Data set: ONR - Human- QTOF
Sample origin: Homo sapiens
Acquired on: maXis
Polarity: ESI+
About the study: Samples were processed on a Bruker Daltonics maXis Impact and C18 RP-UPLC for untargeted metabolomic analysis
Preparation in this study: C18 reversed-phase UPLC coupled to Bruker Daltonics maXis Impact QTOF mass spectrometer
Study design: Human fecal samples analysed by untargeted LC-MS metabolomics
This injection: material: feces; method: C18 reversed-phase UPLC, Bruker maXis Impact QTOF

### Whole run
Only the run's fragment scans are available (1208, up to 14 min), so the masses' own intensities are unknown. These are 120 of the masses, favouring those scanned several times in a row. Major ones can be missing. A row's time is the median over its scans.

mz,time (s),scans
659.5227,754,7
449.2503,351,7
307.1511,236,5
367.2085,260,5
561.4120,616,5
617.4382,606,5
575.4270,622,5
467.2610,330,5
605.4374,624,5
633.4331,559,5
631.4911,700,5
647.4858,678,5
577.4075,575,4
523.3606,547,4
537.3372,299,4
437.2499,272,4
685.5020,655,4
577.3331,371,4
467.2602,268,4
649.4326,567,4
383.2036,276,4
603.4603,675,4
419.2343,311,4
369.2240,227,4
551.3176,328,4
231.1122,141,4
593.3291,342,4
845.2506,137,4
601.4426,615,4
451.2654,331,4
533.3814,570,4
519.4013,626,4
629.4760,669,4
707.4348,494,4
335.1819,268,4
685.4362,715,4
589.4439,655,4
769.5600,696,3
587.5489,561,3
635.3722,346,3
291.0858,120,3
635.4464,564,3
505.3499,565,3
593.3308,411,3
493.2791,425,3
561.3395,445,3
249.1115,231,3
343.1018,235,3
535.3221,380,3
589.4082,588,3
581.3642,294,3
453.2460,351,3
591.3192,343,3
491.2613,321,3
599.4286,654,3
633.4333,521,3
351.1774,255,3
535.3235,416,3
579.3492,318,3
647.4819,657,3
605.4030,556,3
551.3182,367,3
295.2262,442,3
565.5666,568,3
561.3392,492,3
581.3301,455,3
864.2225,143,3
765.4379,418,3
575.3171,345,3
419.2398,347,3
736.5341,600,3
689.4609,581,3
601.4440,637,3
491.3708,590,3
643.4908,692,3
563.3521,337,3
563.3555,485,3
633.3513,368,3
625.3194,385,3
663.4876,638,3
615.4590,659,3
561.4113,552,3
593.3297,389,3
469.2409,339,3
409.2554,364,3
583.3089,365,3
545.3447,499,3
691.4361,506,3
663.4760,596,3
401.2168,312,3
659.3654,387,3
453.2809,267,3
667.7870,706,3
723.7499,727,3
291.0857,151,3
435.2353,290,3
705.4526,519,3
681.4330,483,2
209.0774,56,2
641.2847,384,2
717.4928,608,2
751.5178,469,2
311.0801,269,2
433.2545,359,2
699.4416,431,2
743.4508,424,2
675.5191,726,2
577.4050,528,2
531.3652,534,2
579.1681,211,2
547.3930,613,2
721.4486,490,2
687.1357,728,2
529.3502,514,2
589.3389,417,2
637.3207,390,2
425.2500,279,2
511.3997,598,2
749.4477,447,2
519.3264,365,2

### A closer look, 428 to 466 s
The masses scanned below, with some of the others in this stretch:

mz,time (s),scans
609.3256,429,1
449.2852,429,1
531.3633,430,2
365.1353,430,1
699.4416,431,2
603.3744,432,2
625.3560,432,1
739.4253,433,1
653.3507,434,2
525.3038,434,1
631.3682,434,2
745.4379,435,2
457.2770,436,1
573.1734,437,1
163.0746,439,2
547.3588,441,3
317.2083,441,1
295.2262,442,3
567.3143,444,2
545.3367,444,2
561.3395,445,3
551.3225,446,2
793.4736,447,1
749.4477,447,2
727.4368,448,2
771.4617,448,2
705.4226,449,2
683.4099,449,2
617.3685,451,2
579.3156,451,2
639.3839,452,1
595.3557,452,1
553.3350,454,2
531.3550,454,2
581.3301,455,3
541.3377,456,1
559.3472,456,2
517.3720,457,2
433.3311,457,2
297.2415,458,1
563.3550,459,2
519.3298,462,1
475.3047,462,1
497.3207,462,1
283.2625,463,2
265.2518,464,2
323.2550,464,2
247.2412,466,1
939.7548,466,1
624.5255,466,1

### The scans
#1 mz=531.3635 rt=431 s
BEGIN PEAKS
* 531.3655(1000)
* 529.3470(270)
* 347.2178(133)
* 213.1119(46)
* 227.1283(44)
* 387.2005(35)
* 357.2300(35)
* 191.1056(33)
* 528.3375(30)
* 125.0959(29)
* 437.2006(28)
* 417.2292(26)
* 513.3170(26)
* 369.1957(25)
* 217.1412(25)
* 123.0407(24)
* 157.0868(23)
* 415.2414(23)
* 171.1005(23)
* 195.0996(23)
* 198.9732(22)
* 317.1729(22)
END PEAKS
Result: Ion formula probably C30H52NaO6+. A better scan would help confirm this.

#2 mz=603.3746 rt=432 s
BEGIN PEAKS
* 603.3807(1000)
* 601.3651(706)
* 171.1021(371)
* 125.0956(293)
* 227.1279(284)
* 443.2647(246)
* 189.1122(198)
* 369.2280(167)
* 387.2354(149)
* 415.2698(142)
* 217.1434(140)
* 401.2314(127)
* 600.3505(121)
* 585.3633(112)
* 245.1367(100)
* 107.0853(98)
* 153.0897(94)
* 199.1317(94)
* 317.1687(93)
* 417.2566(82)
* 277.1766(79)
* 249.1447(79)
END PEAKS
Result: Neutral losses: H2O to 585.3633. Low-mass fragments fit 125.0956 C8H13O+, 107.0853 C8H11+.

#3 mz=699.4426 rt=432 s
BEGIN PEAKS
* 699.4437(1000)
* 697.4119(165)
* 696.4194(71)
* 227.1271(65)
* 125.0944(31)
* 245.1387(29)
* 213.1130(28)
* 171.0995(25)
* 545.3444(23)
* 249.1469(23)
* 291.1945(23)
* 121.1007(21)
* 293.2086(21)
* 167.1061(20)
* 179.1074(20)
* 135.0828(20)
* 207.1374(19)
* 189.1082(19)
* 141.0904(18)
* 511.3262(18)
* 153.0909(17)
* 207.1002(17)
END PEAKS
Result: Low-mass fragments fit 153.0909 C9H13O2+, 141.0904 C8H13O2+, 121.1007 C9H13+.

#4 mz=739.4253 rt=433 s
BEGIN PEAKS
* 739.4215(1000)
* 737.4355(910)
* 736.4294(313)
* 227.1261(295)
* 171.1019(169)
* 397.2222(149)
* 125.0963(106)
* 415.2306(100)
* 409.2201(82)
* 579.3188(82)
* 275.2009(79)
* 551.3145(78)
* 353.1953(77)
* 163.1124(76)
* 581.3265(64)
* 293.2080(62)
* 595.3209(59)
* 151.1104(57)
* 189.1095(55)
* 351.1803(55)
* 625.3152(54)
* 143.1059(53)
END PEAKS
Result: Low-mass fragments fit 143.1059 C8H15O2+, 125.0963 C8H13O+.

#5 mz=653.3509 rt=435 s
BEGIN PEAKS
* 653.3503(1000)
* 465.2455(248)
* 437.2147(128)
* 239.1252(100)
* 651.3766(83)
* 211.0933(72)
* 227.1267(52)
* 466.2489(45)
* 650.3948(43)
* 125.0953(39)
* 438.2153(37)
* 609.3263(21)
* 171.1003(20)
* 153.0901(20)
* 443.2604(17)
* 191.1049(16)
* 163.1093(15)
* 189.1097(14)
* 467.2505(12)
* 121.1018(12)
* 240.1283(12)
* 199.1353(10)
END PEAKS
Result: Ion formula probably C32H54NaO12+.
Peak assignments:
125.0953: C8H13O+
153.0901: C9H13O2+
163.1093: C9H16NaO+
171.1003: C9H15O3+
211.0933: C9H16NaO4+
227.1267: C12H19O4+
239.1252: C11H20NaO4+
443.2604: C21H40NaO8+
653.3503: precursor

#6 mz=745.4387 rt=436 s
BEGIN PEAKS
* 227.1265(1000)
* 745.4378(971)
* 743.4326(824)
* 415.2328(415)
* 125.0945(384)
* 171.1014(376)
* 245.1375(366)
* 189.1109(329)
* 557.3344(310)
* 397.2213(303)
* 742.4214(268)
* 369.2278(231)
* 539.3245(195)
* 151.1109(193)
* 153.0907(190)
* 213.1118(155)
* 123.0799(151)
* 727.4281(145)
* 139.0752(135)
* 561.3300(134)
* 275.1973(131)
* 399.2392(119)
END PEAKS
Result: Neutral losses: H2O to 727.4281. Low-mass fragments fit 171.1014 C9H15O3+, 139.0752 C8H11O2+, 123.0799 C8H11O+.

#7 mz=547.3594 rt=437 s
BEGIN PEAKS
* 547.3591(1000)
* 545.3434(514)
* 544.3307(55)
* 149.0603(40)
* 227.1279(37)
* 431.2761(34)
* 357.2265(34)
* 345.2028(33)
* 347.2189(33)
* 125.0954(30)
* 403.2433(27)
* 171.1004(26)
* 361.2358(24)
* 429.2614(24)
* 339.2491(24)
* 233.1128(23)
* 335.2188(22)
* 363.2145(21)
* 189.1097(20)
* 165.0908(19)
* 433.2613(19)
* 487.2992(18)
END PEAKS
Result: Ion formula probably C30H52NaO7+.

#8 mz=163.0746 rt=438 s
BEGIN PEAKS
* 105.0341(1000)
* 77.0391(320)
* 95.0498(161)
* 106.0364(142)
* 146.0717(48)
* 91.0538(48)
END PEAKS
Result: Composition C10H11O2+; not identified further. A better scan would help confirm this.
Peak assignments:
77.0391: C6H5+ (C4H6O2 lost)
91.0538: C7H7+ (C3H4O2 lost)
95.0498: C6H7O+ (C4H4O lost)
105.0341: C7H5O+ (C3H6O lost)

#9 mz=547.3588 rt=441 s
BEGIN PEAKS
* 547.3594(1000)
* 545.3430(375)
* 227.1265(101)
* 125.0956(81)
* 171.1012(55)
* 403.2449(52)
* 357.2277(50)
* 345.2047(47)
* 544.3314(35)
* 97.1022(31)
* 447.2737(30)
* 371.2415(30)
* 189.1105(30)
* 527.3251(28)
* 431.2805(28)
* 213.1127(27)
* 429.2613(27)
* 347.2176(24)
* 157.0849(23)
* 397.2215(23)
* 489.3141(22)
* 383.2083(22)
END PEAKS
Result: Low-mass fragments fit 171.1012 C9H15O3+, 125.0956 C8H13O+.

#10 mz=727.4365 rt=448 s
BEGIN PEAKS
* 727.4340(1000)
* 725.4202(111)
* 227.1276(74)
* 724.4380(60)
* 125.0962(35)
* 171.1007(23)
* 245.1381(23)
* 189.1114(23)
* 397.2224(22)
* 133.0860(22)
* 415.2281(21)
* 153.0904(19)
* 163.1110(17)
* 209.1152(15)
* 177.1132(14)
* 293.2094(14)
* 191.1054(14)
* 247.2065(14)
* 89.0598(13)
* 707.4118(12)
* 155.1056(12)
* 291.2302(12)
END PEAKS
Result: Ion formula probably C40H64NaO10+.
Peak assignments:
125.0962: C8H13O+
153.0904: C9H13O2+
155.1056: C9H15O2+
163.1110: C11H15O+
171.1007: C9H15O3+
189.1114: C9H17O4+
191.1054: C12H15O2+
209.1152: C10H18NaO3+
227.1276: C12H19O4+
245.1381: C12H21O5+
291.2302: C19H31O2+
293.2094: C18H29O3+
397.2224: C21H33O7+
415.2281: C19H36NaO8+
727.4340: precursor

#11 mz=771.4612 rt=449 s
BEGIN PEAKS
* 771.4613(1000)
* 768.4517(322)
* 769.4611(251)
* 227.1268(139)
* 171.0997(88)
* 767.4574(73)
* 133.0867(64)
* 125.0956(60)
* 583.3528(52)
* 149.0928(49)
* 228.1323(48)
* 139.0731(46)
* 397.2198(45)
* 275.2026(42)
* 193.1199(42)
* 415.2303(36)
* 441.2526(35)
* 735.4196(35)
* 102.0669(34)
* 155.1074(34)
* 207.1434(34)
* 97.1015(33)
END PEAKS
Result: Low-mass fragments fit 125.0956 C8H13O+, 97.1015 C7H13+.

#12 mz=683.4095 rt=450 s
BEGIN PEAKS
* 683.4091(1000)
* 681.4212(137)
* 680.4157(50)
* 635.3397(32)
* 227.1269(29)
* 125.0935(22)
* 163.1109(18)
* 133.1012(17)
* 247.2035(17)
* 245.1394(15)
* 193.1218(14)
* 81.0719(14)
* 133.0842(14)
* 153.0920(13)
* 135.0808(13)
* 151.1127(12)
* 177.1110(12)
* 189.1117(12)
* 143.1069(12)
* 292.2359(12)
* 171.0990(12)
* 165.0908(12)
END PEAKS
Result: Low-mass fragments fit 165.0908 C10H13O2+, 143.1069 C8H15O2+, 133.1012 C10H13+.

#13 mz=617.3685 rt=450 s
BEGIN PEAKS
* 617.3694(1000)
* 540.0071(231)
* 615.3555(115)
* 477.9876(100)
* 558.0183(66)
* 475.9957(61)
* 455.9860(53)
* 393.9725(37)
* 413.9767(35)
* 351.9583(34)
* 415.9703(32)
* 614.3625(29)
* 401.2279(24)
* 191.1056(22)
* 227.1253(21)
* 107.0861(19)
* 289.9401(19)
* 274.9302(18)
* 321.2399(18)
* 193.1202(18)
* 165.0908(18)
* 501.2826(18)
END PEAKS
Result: Low-mass fragments fit 165.0908 C10H13O2+.

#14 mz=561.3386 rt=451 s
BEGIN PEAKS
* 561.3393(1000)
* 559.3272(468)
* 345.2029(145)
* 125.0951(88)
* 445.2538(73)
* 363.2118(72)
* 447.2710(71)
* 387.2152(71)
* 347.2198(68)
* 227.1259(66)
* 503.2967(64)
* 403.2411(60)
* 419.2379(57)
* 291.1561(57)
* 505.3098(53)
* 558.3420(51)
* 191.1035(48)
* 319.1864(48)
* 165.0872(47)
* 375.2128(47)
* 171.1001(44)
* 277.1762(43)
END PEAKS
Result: Ion formula probably C30H50NaO8+.
Peak assignments:
125.0951: C8H13O+
165.0872: C8H14NaO2+
171.1001: C9H15O3+
191.1035: C10H16NaO2+
277.1762: C15H26NaO3+
291.1561: C15H24NaO4+
319.1864: C17H28NaO4+
345.2029: C19H30NaO4+
347.2198: C21H31O4+
363.2118: C19H32NaO5+
375.2128: C20H32NaO5+
419.2379: C22H36NaO6+
445.2538: C24H38NaO6+
561.3393: precursor

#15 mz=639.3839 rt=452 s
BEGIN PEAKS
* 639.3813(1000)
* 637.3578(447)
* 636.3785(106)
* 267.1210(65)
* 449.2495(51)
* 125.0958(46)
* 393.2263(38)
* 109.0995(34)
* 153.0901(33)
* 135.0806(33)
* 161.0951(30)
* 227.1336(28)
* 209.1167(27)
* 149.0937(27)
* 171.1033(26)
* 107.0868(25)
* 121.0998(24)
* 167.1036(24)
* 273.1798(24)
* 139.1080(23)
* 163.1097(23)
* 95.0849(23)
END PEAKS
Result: Low-mass fragments fit 135.0806 C9H11O+, 125.0958 C8H13O+, 95.0849 C7H11+.

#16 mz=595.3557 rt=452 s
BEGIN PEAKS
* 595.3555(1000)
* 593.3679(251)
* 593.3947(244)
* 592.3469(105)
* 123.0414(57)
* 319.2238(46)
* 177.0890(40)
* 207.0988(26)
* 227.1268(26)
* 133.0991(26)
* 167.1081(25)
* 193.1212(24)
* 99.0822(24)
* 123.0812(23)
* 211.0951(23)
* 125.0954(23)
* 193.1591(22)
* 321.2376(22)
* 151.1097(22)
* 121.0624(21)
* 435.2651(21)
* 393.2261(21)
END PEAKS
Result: Low-mass fragments fit 125.0954 C8H13O+.

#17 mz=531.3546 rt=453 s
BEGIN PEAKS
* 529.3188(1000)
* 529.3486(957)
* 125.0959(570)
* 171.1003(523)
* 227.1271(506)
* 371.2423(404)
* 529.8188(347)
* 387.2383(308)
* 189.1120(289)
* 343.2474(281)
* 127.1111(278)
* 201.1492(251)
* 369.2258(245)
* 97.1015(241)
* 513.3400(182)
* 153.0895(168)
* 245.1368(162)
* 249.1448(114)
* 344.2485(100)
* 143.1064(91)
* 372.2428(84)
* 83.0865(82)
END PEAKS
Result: Low-mass fragments fit 143.1064 C8H15O2+, 127.1111 C8H15O+, 125.0959 C8H13O+, 97.1015 C7H13+.

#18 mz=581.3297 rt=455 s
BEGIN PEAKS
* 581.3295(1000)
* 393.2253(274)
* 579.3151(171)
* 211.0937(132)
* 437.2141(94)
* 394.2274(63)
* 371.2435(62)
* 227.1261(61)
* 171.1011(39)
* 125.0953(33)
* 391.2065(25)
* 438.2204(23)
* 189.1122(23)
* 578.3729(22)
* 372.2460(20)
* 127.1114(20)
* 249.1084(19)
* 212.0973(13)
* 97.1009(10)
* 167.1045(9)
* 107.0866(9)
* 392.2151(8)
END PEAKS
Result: Ion formula probably C29H50NaO10+.
Peak assignments:
125.0953: C8H13O+
127.1114: C8H15O+
171.1011: C9H15O3+
189.1122: C9H17O4+
211.0937: C9H16NaO4+
249.1084: C12H18NaO4+
391.2065: C20H32NaO6+
393.2253: C22H33O6+
437.2141: C21H34NaO8+
581.3295: precursor

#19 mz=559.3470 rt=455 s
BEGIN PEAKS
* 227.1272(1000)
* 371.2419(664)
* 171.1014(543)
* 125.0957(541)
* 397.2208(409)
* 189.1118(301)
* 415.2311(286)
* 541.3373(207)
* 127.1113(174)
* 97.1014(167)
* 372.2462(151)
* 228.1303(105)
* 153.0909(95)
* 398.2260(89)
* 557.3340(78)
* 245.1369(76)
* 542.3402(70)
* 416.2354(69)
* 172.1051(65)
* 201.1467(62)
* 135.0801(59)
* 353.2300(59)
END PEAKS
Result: Ion formula probably C29H51O10+.
Peak assignments:
97.1014: C7H13+
125.0957: C8H13O+
127.1113: C8H15O+
135.0801: C9H11O+
153.0909: C9H13O2+
171.1014: C9H15O3+
189.1118: C9H17O4+
227.1272: C12H19O4+
245.1369: C12H21O5+
353.2300: C20H33O5+
371.2419: C20H35O6+
397.2208: C21H33O7+
415.2311: C21H35O8+
541.3373: C29H49O9+ (H2O lost)

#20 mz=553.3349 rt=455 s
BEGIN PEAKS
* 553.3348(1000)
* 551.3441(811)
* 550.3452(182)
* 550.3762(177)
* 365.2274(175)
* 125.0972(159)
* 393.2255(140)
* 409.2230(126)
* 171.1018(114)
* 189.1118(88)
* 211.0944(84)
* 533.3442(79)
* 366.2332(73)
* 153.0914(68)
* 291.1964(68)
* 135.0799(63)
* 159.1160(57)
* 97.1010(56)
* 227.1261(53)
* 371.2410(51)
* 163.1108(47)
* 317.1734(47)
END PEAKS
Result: Ion formula probably C28H50NaO9+. A better scan would help confirm this.

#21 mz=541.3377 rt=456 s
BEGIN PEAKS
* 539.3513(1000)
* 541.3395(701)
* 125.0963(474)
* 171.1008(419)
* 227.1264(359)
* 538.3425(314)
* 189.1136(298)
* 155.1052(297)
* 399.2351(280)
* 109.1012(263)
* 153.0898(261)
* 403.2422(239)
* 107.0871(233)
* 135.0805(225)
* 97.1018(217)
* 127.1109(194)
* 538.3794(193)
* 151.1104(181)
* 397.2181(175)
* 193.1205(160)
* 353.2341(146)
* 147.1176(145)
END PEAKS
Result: Low-mass fragments fit 135.0805 C9H11O+, 125.0963 C8H13O+, 109.1012 C8H13+.

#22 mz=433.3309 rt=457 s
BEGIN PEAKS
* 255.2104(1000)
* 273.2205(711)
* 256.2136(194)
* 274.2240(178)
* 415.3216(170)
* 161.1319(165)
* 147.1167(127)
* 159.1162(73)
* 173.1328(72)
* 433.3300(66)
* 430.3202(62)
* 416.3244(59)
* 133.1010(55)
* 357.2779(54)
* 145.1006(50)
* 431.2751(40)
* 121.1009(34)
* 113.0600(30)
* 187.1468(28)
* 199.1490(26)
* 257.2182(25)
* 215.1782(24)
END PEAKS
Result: Tentatively Barbourgenin, CC1C2C(CC3C4CCC5CC(O)CCC5(C)C4CCC32C)OC12CCC(CO)CO2 or a related isomer (C27H44O4, [M+H]+).
Peak assignments:
133.1010: C10H13+
145.1006: C11H13+
147.1167: C11H15+
159.1162: C12H15+
161.1319: C12H17+
173.1328: C13H17+
255.2104: C19H27+
273.2205: C19H29O+
357.2779: C24H37O2+ (C3H8O2 lost)
433.3300: precursor

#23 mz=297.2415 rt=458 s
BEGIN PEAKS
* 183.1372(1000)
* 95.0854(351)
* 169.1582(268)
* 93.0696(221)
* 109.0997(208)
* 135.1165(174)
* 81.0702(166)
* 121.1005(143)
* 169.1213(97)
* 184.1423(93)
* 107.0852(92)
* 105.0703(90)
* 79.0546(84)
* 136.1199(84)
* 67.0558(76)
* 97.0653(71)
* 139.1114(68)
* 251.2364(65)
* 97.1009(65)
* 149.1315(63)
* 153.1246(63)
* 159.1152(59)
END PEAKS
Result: Composition C18H33O3+; not identified further.
Peak assignments:
79.0546: C6H7+
81.0702: C6H9+
93.0696: C7H9+
95.0854: C7H11+
97.0653: C6H9O+
97.1009: C7H13+
105.0703: C8H9+
107.0852: C8H11+
121.1005: C9H13+
135.1165: C10H15+
139.1114: C9H15O+
149.1315: C11H17+
169.1213: C10H17O2+
169.1582: C11H21O+
183.1372: C11H19O2+
251.2364: C17H31O+ (CH2O2 lost)

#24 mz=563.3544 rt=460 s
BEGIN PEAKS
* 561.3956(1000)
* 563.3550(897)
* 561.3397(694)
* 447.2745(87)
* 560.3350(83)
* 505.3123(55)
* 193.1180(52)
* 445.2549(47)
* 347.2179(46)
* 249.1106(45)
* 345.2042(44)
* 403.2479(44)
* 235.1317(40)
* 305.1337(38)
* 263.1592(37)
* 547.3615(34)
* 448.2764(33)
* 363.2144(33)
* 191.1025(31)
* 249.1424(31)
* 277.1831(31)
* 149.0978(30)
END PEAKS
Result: C30H52NaO8+; most likely C30H52O8 as [M+Na]+. No structure assigned.

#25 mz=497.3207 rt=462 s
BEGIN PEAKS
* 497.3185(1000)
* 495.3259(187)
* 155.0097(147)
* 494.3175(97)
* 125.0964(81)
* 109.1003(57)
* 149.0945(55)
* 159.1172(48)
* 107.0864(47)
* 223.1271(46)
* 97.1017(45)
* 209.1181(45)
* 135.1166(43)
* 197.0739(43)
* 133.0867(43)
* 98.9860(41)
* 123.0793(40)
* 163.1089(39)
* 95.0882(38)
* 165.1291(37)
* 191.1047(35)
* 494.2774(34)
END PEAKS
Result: Low-mass fragments fit 135.1166 C10H15+, 125.0964 C8H13O+, 109.1003 C8H13+.

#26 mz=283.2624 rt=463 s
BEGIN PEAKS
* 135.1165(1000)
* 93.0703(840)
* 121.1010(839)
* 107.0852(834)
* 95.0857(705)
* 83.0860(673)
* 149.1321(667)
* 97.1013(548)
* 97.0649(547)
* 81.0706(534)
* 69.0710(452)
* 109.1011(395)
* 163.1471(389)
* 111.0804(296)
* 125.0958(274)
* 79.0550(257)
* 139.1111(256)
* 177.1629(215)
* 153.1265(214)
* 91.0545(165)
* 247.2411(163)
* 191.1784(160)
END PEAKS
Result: C18H35O2+; most likely C18H34O2 as [M+H]+. No structure assigned.
Peak assignments:
79.0550: C6H7+
81.0706: C6H9+
83.0860: C6H11+
91.0545: C7H7+
93.0703: C7H9+
95.0857: C7H11+
97.0649: C6H9O+
97.1013: C7H13+
107.0852: C8H11+
109.1011: C8H13+
111.0804: C7H11O+
121.1010: C9H13+
125.0958: C8H13O+
135.1165: C10H15+
139.1111: C9H15O+
149.1321: C11H17+
153.1265: C10H17O+
247.2411: C18H31+ (2 H2O lost)

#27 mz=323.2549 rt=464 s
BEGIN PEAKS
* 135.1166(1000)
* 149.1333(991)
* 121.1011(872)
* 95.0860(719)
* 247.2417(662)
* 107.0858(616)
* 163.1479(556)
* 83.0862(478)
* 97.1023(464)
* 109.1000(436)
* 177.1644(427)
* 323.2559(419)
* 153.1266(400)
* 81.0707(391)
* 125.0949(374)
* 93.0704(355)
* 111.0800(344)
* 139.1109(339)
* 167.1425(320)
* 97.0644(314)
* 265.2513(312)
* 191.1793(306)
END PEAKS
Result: Ion formula probably C18H36NaO3+.
Structure candidates for C18H36O3 [M+Na]+, most likely first:
18-hydroxyoctadecanoic acid, O=C(O)CCCCCCCCCCCCCCCCCO, p=24%
10(S)-Hydroxyoctadecanoic acid, CCCCCCCCC(O)CCCCCCCCC(=O)O, p=11%
9-hydroxy-octadecanoate, CCCCCCCCCC(O)CCCCCCCC(=O)O, p=4%
11-Hydroxystearic acid, CCCCCCCC(O)CCCCCCCCCC(=O)O, p=4%
other, p=57%
Peak assignments:
83.0862: C6H11+
93.0704: C7H9+
95.0860: C7H11+
97.0644: C6H9O+
107.0858: C8H11+
109.1000: C8H13+
111.0800: C7H11O+
121.1011: C9H13+
125.0949: C8H13O+
135.1166: C10H15+
139.1109: C9H15O+
153.1266: C10H17O+
163.1479: C12H19+
167.1425: C11H19O+
247.2417: C18H31+
265.2513: C18H33O+
323.2559: precursor

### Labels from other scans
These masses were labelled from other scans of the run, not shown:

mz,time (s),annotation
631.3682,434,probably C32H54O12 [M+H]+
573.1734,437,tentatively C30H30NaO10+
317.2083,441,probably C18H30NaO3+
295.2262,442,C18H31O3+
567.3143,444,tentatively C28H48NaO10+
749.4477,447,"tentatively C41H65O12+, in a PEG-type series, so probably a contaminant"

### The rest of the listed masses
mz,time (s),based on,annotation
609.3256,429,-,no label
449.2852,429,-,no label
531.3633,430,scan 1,tentatively C30H52NaO6+
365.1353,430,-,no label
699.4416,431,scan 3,no label
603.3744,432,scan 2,no label
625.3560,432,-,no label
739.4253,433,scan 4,no label
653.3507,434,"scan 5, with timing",probably [M+Na]+ of the molecule that gives 631.3682 (C32H54O12)
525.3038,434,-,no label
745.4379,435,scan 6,no label
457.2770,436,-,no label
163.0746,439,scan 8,probably C10H11O2+
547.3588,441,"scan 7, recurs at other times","tentatively C30H52NaO7+ (perhaps background, or a peak's tail)"
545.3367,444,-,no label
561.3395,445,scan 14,tentatively C30H50NaO8+
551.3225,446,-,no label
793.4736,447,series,"likely a PEG-type polymer or detergent, one of a series 44.026 Da apart in neutral mass"
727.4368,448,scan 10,"tentatively C40H64NaO10+, in a PEG-type series, so probably a contaminant"
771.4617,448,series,"likely a PEG-type polymer or detergent, one of a series 44.026 Da apart in neutral mass"
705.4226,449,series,"likely a PEG-type polymer or detergent, one of a series 44.026 Da apart in neutral mass"
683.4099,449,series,"likely a PEG-type polymer or detergent, one of a series 44.026 Da apart in neutral mass"
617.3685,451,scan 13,no label
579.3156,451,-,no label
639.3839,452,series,"likely a PEG-type polymer or detergent, one of a series 44.026 Da apart in neutral mass"
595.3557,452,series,"likely a PEG-type polymer or detergent, one of a series 44.026 Da apart in neutral mass"
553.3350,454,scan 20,tentatively C28H50NaO9+
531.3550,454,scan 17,no label
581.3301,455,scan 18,tentatively C29H50NaO10+
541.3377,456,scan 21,no label
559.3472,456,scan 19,tentatively C29H51O10+
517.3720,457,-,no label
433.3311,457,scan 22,"tentatively Barbourgenin or an isomer, C27H44O4 [M+H]+"
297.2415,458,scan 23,C18H33O3+
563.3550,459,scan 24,probably C30H52O8 [M+Na]+
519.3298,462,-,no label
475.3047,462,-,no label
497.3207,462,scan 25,no label
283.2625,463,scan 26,probably C18H34O2 [M+H]+
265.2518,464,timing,probably [M+H-H2O]+ of the molecule that gives 283.2625 (C18H34O2)
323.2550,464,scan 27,tentatively C18H36NaO3+
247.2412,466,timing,probably [M+H-2H2O]+ of the molecule that gives 283.2625 (C18H34O2)
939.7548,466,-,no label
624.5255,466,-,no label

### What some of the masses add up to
- At 434 s, 2 masses probably come from one molecule, C32H54O12: 631.3682 [M+H]+ and 653.3507 [M+Na]+.
- At 463 s, 3 masses probably come from one molecule, C18H34O2: 283.2625 [M+H]+, 265.2518 [M+H-H2O]+ and 247.2412 [M+H-2H2O]+.